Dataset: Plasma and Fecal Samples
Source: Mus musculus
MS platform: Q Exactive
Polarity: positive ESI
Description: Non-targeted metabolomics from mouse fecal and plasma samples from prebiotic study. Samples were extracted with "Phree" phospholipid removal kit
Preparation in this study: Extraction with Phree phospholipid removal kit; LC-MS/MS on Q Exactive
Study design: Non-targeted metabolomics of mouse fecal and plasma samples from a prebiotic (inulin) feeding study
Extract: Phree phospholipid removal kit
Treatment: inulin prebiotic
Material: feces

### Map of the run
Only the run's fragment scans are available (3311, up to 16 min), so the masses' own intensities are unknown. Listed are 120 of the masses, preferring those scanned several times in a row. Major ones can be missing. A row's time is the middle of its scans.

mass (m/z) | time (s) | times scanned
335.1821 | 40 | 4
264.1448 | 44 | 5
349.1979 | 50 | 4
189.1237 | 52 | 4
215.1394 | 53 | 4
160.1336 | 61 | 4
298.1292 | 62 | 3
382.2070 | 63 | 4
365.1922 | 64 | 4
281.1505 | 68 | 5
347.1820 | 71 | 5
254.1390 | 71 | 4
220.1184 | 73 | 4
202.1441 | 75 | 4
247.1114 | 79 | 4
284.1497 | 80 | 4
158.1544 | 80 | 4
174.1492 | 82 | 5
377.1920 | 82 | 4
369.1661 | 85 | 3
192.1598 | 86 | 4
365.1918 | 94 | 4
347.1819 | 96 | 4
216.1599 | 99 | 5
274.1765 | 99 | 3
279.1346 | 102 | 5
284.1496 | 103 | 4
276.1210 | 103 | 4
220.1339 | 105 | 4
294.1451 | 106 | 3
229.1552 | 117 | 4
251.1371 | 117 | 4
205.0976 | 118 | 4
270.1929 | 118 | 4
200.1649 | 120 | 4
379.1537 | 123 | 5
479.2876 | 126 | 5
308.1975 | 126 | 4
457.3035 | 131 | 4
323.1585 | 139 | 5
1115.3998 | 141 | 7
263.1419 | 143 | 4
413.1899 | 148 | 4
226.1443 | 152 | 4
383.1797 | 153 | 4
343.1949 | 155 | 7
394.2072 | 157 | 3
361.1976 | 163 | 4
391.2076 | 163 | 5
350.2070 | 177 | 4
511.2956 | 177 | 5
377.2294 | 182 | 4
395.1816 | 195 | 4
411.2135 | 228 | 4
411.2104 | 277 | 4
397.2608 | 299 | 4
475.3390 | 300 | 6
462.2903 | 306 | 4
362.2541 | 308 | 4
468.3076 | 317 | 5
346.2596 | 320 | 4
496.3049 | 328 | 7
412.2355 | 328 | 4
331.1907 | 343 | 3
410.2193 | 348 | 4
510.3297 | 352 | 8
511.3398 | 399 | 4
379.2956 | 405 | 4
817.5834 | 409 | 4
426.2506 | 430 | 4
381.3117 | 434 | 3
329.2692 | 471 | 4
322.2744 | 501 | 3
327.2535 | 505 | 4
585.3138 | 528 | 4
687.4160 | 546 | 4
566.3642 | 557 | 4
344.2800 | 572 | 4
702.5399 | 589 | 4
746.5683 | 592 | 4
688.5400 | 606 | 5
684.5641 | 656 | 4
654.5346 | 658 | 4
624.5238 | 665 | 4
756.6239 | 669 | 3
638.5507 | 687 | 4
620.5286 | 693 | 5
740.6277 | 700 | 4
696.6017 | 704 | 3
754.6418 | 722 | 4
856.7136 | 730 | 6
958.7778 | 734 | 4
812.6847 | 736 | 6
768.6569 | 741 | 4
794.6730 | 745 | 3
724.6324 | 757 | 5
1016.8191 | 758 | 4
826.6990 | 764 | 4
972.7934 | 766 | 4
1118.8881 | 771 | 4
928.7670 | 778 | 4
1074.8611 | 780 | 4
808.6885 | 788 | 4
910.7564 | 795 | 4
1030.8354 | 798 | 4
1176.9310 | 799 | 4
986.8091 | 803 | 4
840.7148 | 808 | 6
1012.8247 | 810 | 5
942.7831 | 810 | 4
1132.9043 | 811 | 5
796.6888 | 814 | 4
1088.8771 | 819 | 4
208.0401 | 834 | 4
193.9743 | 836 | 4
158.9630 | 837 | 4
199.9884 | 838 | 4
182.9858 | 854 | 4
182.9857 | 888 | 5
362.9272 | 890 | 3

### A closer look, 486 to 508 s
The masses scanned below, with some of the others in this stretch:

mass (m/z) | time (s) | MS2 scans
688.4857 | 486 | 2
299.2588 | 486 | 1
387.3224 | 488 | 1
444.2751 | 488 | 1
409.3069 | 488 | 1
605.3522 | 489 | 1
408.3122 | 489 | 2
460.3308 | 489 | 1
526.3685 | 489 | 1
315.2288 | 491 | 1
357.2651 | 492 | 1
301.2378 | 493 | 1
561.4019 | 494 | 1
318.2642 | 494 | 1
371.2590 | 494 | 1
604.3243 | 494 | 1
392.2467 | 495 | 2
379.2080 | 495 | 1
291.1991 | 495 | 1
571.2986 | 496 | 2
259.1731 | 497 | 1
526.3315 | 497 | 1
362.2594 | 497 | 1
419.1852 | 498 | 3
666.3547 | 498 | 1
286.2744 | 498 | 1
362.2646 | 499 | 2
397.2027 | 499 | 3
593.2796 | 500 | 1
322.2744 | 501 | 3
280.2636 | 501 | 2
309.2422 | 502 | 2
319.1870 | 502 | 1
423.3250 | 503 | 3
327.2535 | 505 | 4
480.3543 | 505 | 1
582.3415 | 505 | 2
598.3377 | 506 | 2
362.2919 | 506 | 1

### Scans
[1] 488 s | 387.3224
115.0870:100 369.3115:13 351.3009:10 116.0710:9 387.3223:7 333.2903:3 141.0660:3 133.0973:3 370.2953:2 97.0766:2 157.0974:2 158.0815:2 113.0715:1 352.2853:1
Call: [M+H]+ of C21H42N2O4; a weak lead is 3-hydroxyhexadecanoyl ornithine, CCCCCCCCCCCCCC(O)CC(=O)NC(CCCN)C(=O)O or something close to it. Estimated probability 0.62. Likely class: Carboxylic acids and derivatives.
Peak formulas, by exact mass: 387.3223: precursor; 369.3115: C21H41N2O3+ loss of H2O; 351.3009: C21H39N2O2+ loss of 2 H2O; 116.0710: C5H10NO2+; 115.0870: C5H11N2O+

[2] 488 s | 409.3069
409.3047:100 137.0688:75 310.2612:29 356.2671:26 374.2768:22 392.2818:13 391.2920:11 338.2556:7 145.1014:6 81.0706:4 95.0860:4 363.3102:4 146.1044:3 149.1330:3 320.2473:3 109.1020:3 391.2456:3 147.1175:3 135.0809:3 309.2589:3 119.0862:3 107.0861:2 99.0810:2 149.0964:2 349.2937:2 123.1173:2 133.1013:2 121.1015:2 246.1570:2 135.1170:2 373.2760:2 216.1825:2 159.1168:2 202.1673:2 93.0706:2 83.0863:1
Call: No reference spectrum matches. Tentative formulas, best first: C23H41N2O4+, score 0.84. Top candidate: [M+H]+ of C23H40N2O4. If C23H41N2O4+: fragments: 392.2818 C23H38NO4+, 149.1330 C11H17+, 145.1014 C11H13+, 95.0860 C7H11+, 81.0706 C6H9+. Neutral losses: NH3 to 392.2818.

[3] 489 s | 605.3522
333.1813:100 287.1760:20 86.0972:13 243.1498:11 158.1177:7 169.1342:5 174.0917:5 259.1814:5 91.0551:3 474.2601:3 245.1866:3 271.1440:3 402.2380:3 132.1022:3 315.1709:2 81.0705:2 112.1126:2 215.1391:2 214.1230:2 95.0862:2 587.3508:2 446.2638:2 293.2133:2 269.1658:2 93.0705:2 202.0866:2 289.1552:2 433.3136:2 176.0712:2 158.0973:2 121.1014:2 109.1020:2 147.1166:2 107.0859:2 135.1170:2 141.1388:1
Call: Best ion formula, uncertain: C31H49N4O8+. Estimated probability 0.59.
Peak formulas, by exact mass: 333.1813: C18H25N2O4+; 287.1760: C17H23N2O2+; 259.1814: C16H23N2O+; 243.1498: C15H19N2O+; 174.0917: C11H12NO+; 169.1342: C9H17N2O+; 158.1177: C8H16NO2+; 86.0972: C5H12N+

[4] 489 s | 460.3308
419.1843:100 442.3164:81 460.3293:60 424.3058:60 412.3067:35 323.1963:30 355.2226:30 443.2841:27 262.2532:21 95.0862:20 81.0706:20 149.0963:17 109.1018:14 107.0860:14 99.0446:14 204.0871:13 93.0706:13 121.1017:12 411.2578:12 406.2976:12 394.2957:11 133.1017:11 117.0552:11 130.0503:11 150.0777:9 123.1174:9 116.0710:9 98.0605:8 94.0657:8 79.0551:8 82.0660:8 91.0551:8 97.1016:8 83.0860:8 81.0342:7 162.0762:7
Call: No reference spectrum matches. No formula scored well. Fragments with one fitting formula: 133.1017 C10H13+, 130.0503 C5H8NO3+, 123.1174 C9H15+, 121.1017 C9H13+, 117.0552 C5H9O3+, 116.0710 C5H10NO2+, 109.1018 C8H13+, 107.0860 C8H11+, 99.0446 C5H7O2+, 98.0605 C5H8NO+, 97.1016 C7H13+, 95.0862 C7H11+, 94.0657 C6H8N+, 93.0706 C7H9+, 91.0551 C7H7+, 83.0860 C6H11+, 82.0660 C5H8N+, 81.0706 C6H9+, 81.0342 C5H5O+, 79.0551 C6H7+.

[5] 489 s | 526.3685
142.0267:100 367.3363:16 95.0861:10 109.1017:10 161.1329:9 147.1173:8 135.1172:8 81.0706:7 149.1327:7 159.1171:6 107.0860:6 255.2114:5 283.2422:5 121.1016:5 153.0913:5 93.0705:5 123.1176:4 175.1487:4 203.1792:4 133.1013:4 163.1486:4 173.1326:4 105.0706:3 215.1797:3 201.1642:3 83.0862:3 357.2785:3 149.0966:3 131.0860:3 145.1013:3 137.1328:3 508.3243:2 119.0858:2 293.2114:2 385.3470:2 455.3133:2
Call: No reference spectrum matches. No formula scored well. Fragments with one fitting formula: 161.1329 C12H17+, 159.1171 C12H15+, 149.1327 C11H17+, 147.1173 C11H15+, 135.1172 C10H15+, 121.1016 C9H13+, 109.1017 C8H13+, 107.0860 C8H11+, 95.0861 C7H11+, 81.0706 C6H9+.

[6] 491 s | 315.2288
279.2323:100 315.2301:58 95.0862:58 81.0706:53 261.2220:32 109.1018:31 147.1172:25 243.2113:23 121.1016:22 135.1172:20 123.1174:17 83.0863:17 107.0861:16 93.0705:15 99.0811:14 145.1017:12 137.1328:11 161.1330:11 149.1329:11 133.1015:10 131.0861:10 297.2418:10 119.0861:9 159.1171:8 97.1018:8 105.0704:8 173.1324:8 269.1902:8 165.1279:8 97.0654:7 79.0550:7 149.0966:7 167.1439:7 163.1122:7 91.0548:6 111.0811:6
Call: Best ion formula, uncertain: C19H32NaO2+. Estimated probability 0.75.
Peak formulas, by exact mass: 315.2301: precursor; 279.2323: C18H31O2+ loss of CHNa; 261.2220: C18H29O+ loss of CH3NaO; 243.2113: C18H27+; 173.1324: C13H17+; 167.1439: C11H19O+ loss of C8H13NaO; 165.1279: C11H17O+ loss of C8H15NaO; 163.1122: C11H15O+ loss of C8H17NaO; 161.1330: C12H17+ loss of C7H15NaO2; 159.1171: C12H15+; 149.1329: C11H17+ loss of C8H15NaO2; 149.0966: C10H13O+ loss of C9H19NaO; 147.1172: C11H15+ loss of C8H17NaO2; 145.1017: C11H13+; 137.1328: C10H17+ loss of C9H15NaO2; 135.1172: C10H15+ loss of C9H17NaO2; 133.1015: C10H13+ loss of C9H19NaO2; 131.0861: C10H11+; 123.1174: C9H15+ loss of C10H17NaO2; 121.1016: C9H13+ loss of C10H19NaO2; 119.0861: C9H11+ loss of C10H21NaO2; 111.0811: C7H11O+; 109.1018: C8H13+; 107.0861: C8H11+; 105.0704: C8H9+; 99.0811: C6H11O+; 97.1018: C7H13+; 97.0654: C6H9O+; 95.0862: C7H11+; 93.0705: C7H9+; 91.0548: C7H7+; 83.0863: C6H11+; 81.0706: C6H9+; 79.0550: C6H7+

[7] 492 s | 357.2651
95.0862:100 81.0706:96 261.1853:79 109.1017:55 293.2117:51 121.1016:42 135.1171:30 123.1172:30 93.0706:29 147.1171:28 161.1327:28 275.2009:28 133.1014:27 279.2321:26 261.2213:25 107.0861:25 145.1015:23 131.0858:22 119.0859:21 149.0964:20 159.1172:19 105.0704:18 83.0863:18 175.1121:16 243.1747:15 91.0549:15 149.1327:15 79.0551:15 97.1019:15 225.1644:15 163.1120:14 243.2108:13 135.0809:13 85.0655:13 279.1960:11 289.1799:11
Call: Best ion formula, uncertain: C20H37O5+. Estimated probability 0.69.
Peak formulas, by exact mass: 293.2117: C18H29O3+; 279.2321: C18H31O2+ loss of C2H6O3; 279.1960: C17H27O3+; 275.2009: C18H27O2+; 261.2213: C18H29O+; 261.1853: C17H25O2+; 243.2108: C18H27+; 243.1747: C17H23O+; 225.1644: C17H21+; 175.1121: C12H15O+; 163.1120: C11H15O+; 161.1327: C12H17+; 159.1172: C12H15+; 149.1327: C11H17+; 149.0964: C10H13O+; 147.1171: C11H15+; 145.1015: C11H13+; 135.1171: C10H15+; 135.0809: C9H11O+; 133.1014: C10H13+; 131.0858: C10H11+; 123.1172: C9H15+; 121.1016: C9H13+; 119.0859: C9H11+; 109.1017: C8H13+; 107.0861: C8H11+; 105.0704: C8H9+; 97.1019: C7H13+; 95.0862: C7H11+; 93.0706: C7H9+; 91.0549: C7H7+; 85.0655: C5H9O+; 83.0863: C6H11+; 81.0706: C6H9+; 79.0551: C6H7+

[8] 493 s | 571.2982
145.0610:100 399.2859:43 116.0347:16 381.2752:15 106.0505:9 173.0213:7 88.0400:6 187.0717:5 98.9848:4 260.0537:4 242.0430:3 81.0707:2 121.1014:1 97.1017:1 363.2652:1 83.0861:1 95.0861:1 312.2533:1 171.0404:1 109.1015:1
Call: Best ion formula, uncertain: C24H48N2O11P+. Estimated probability 0.66. Likely class: Carboxylic acids and derivatives.
Peak formulas, by exact mass: 399.2859: C21H39N2O5+ loss of C3H9O6P; 381.2752: C21H37N2O4+; 187.0717: C7H11N2O4+; 173.0213: C3H10O6P+; 145.0610: C5H9N2O3+; 116.0347: C4H6NO3+; 106.0505: C3H8NO3+; 98.9848: H4O4P+; 88.0400: C3H6NO2+

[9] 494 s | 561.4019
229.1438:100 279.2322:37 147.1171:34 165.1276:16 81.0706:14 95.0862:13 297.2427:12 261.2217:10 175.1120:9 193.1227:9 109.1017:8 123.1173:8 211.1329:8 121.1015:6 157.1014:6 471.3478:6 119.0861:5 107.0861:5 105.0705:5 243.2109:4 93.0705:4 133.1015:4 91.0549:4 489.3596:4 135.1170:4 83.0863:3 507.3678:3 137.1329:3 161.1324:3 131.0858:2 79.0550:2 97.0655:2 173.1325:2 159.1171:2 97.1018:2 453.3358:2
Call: Ion C30H57O9+, likely [M+H]+ of C30H56O9; structure open. Estimated probability 0.95.
Peak formulas, by exact mass: 471.3478: C30H47O4+; 297.2427: C18H33O3+; 279.2322: C18H31O2+; 261.2217: C18H29O+; 243.2109: C18H27+; 229.1438: C12H21O4+; 211.1329: C12H19O3+; 193.1227: C12H17O2+; 175.1120: C12H15O+; 165.1276: C11H17O+; 157.1014: C12H13+; 147.1171: C11H15+; 123.1173: C9H15+; 121.1015: C9H13+; 119.0861: C9H11+; 109.1017: C8H13+; 107.0861: C8H11+; 105.0705: C8H9+; 95.0862: C7H11+; 93.0705: C7H9+; 81.0706: C6H9+

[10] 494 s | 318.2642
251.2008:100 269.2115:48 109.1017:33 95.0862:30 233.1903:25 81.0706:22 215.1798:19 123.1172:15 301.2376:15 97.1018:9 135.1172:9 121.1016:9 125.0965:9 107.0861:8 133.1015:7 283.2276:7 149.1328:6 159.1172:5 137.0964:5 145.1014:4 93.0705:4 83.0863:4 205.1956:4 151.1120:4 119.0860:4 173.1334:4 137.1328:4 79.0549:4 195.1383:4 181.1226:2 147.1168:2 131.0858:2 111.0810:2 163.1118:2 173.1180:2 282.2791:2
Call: Ion C17H36NO4+, likely [M+NH4]+ of C17H32O4; structure open. Estimated probability 0.97. Likely class: Fatty Acyls.
Structure candidates for C17H32O4 [M+NH4]+, most likely first: 0.35 methyl 16-hydroxy-9-oxohexadecanoate, COC(=O)CCCCCCCC(=O)CCCCCCCO; 0.04 methyl 16-hydroxy-8-oxohexadecanoate, COC(=O)CCCCCCC(=O)CCCCCCCCO; 0.04 methyl 8-[3-(6-hydroxyhexyl)oxiran-2-yl]octanoate, COC(=O)CCCCCCCC1OC1CCCCCCO; 0.57 not listed
Peak formulas, by exact mass: 301.2376: C17H33O4+ loss of NH3; 283.2276: C17H31O3+ loss of H2O + NH3; 269.2115: C16H29O3+; 251.2008: C16H27O2+; 233.1903: C16H25O+; 215.1798: C16H23+; 205.1956: C15H25+; 173.1334: C13H17+; 159.1172: C12H15+; 151.1120: C10H15O+; 149.1328: C11H17+; 145.1014: C11H13+; 137.0964: C9H13O+; 135.1172: C10H15+; 133.1015: C10H13+; 125.0965: C8H13O+; 123.1172: C9H15+; 121.1016: C9H13+; 119.0860: C9H11+; 109.1017: C8H13+; 107.0861: C8H11+; 97.1018: C7H13+; 95.0862: C7H11+; 93.0705: C7H9+; 83.0863: C6H11+; 81.0706: C6H9+

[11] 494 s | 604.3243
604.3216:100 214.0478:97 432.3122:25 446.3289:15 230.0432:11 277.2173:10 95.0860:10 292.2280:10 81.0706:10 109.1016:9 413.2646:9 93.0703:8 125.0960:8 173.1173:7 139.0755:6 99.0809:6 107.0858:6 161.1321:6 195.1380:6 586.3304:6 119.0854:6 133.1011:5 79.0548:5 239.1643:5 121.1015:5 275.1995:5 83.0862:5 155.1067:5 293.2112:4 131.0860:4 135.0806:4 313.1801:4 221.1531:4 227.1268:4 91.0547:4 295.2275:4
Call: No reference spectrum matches. Tentative formulas, best first: C29H51NO10P+, score 0.34; C31H46N3O9+, score 0.13. Fragments with one fitting formula: 133.1011 C10H13+, 121.1015 C9H13+, 119.0854 C9H11+, 109.1016 C8H13+, 107.0858 C8H11+, 99.0809 C6H11O+, 95.0860 C7H11+, 93.0703 C7H9+, 81.0706 C6H9+, 79.0548 C6H7+.

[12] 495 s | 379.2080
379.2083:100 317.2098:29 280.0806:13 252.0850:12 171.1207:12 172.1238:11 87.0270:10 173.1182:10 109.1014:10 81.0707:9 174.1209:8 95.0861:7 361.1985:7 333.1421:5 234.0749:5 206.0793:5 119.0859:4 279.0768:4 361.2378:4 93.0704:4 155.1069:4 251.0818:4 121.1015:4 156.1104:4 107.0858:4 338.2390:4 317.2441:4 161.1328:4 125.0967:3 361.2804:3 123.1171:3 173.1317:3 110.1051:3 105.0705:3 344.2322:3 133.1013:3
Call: Best ion formula, uncertain: C16H31N2O8+. The call may need more than this one scan.

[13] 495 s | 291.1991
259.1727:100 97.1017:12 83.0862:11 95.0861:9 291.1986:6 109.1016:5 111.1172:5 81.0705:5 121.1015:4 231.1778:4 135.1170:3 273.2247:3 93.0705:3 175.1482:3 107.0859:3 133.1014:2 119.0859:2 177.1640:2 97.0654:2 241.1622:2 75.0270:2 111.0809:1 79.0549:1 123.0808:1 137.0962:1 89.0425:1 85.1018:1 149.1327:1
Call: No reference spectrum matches. Tentative formulas, best first: C15H31O3S+, score 0.57. Top candidate: [M+H]+ of C15H30O3S. If C15H31O3S+: peaks explained: 259.1727 C14H27O2S+, 231.1778 C13H27OS+, 121.1015 C9H13+, 111.1172 C8H15+, 109.1016 C8H13+, 97.1017 C7H13+, 95.0861 C7H11+, 83.0862 C6H11+, 81.0705 C6H9+. Neutral losses: CH4O to 259.1727.

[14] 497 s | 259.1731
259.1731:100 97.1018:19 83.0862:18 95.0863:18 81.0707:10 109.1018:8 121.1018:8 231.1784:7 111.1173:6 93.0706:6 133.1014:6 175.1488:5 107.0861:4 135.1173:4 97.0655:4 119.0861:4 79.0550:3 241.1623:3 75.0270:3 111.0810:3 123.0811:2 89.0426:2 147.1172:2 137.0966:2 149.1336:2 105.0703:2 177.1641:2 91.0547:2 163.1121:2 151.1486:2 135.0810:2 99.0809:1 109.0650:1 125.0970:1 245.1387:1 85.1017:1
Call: The ion is C14H27O2S+. Estimated probability 0.97.
Peak formulas, by exact mass: 259.1731: precursor; 241.1623: C14H25OS+ loss of H2O; 231.1784: C13H27OS+ loss of CO; 177.1641: C13H21+; 175.1488: C13H19+; 163.1121: C11H15O+; 151.1486: C11H19+ loss of C3H8O2S; 149.1336: C11H17+; 147.1172: C11H15+; 137.0966: C9H13O+; 135.1173: C10H15+; 135.0810: C9H11O+; 133.1014: C10H13+; 125.0970: C8H13O+ loss of C6H14OS; 123.0811: C8H11O+; 121.1018: C9H13+; 119.0861: C9H11+; 111.1173: C8H15+ loss of C6H12O2S; 111.0810: C7H11O+ loss of C7H16OS; 109.1018: C8H13+ loss of C6H14O2S; 109.0650: C7H9O+; 107.0861: C8H11+; 105.0703: C8H9+; 99.0809: C6H11O+ loss of C8H16OS; 97.1018: C7H13+ loss of C7H14O2S; 97.0655: C6H9O+ loss of C8H18OS; 95.0863: C7H11+ loss of C7H16O2S; 93.0706: C7H9+; 91.0547: C7H7+; 89.0426: C4H9S+ loss of C10H18O2; 85.1017: C6H13+ loss of C8H14O2S; 83.0862: C6H11+ loss of C8H16O2S; 81.0707: C6H9+ loss of C8H18O2S; 79.0550: C6H7+; 75.0270: C3H7S+ loss of C11H20O2

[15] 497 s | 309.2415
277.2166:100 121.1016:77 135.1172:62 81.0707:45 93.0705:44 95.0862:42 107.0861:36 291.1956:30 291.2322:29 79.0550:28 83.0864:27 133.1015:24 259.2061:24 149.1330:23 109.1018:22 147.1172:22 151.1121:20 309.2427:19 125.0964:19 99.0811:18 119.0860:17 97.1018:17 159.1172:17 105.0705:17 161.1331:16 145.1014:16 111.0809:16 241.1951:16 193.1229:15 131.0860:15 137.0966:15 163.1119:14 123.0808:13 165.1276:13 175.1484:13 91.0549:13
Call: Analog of FA 20:3; mass difference +1.9793, +O -CH2. Likely C19H32O3, observed as [M+H]+. The scaffold is a hypothesis.
Peak formulas, by exact mass: 309.2427: precursor; 291.2322: C19H31O2+ loss of H2O; 193.1229: C12H17O2+ loss of C7H16O; 165.1276: C11H17O+ loss of C8H16O2; 163.1119: C11H15O+ loss of C8H18O2; 161.1331: C12H17+ loss of C7H16O3; 159.1172: C12H15+; 151.1121: C10H15O+ loss of C9H18O2; 149.1330: C11H17+ loss of C8H16O3; 147.1172: C11H15+ loss of C8H18O3; 145.1014: C11H13+; 137.0966: C9H13O+ loss of C10H20O2; 135.1172: C10H15+ loss of C9H18O3; 133.1015: C10H13+ loss of C9H20O3; 131.0860: C10H11+; 125.0964: C8H13O+ loss of C11H20O2; 123.0808: C8H11O+ loss of C11H22O2; 121.1016: C9H13+ loss of C10H20O3; 119.0860: C9H11+ loss of C10H22O3; 111.0809: C7H11O+ loss of C12H22O2; 109.1018: C8H13+; 107.0861: C8H11+; 105.0705: C8H9+; 99.0811: C6H11O+; 97.1018: C7H13+; 95.0862: C7H11+; 93.0705: C7H9+; 91.0549: C7H7+; 83.0864: C6H11+; 81.0707: C6H9+; 79.0550: C6H7+

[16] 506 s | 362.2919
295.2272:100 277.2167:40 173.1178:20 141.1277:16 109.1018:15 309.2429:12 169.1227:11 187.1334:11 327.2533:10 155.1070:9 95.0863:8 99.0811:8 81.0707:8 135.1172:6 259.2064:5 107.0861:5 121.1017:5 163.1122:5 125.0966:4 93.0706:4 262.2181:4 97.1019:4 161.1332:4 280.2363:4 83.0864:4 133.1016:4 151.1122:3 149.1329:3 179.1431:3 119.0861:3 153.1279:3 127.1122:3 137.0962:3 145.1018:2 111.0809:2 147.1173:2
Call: Ion C19H40NO5+, likely [M+NH4]+ of C19H36O5; structure open. Estimated probability 0.98. Likely class: Fatty Acyls.
Peak formulas, by exact mass: 327.2533: C19H35O4+ loss of H2O + NH3; 309.2429: C19H33O3+ loss of 2 H2O + NH3; 295.2272: C18H31O3+; 277.2167: C18H29O2+; 259.2064: C18H27O+; 187.1334: C10H19O3+ loss of C9H21NO2; 173.1178: C9H17O3+ loss of C10H23NO2; 169.1227: C10H17O2+; 163.1122: C11H15O+; 155.1070: C9H15O2+; 141.1277: C9H17O+; 135.1172: C10H15+; 125.0966: C8H13O+; 121.1017: C9H13+; 109.1018: C8H13+; 107.0861: C8H11+; 99.0811: C6H11O+; 95.0863: C7H11+; 93.0706: C7H9+; 81.0707: C6H9+

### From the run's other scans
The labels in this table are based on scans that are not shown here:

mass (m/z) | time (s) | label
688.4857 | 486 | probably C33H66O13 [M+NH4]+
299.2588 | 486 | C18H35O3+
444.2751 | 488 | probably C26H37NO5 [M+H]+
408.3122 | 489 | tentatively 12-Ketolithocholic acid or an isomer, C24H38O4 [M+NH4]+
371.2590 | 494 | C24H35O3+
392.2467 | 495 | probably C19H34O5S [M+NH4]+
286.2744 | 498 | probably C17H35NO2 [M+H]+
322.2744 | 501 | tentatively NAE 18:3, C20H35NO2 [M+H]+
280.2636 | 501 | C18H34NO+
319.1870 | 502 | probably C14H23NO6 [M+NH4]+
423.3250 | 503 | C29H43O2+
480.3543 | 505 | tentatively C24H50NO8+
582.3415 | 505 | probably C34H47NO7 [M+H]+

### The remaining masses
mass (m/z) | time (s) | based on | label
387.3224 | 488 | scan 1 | tentatively 3-hydroxyhexadecanoyl ornithine or an isomer, C21H42N2O4 [M+H]+
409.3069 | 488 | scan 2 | unlabelled
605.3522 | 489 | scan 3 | tentatively C31H49N4O8+
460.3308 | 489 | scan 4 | unlabelled
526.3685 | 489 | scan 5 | unlabelled
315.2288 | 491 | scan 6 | tentatively C19H32NaO2+
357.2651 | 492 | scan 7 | tentatively C20H37O5+
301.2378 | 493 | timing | probably [M+H]+ of the molecule that gives 318.2642 (C17H32O4)
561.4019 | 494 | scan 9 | probably C30H56O9 [M+H]+
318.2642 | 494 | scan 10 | probably C17H32O4 [M+NH4]+
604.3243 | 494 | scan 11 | unlabelled
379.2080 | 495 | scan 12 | tentatively C16H31N2O8+
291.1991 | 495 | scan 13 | unlabelled
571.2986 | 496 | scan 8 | tentatively C24H48N2O11P+
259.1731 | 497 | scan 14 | C14H27O2S+
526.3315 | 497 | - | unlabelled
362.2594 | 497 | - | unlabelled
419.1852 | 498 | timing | probably [M+2Na-H]+ of the molecule that gives 392.2467 (C19H34O5S)
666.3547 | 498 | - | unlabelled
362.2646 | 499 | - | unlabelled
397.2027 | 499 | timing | probably [M+Na]+ of the molecule that gives 392.2467 (C19H34O5S)
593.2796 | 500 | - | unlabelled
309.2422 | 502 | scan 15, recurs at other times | probably C19H32O3 [M+H]+ (perhaps background, or a peak's tail)
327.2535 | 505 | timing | probably [M+H-H2O]+ of the molecule that gives 362.2919 (C19H36O5)
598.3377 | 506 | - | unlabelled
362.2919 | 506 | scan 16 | probably C19H36O5 [M+NH4]+

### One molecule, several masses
- At 494 s, 2 masses probably come from one molecule, C17H32O4: 318.2642 [M+NH4]+ and 301.2378 [M+H]+.
- At 495 s, 3 masses probably come from one molecule, C19H34O5S: 392.2467 [M+NH4]+, 397.2027 [M+Na]+ and 419.1852 [M+2Na-H]+.
- At 506 s, 2 masses probably come from one molecule, C19H36O5: 362.2919 [M+NH4]+ and 327.2535 [M+H-H2O]+.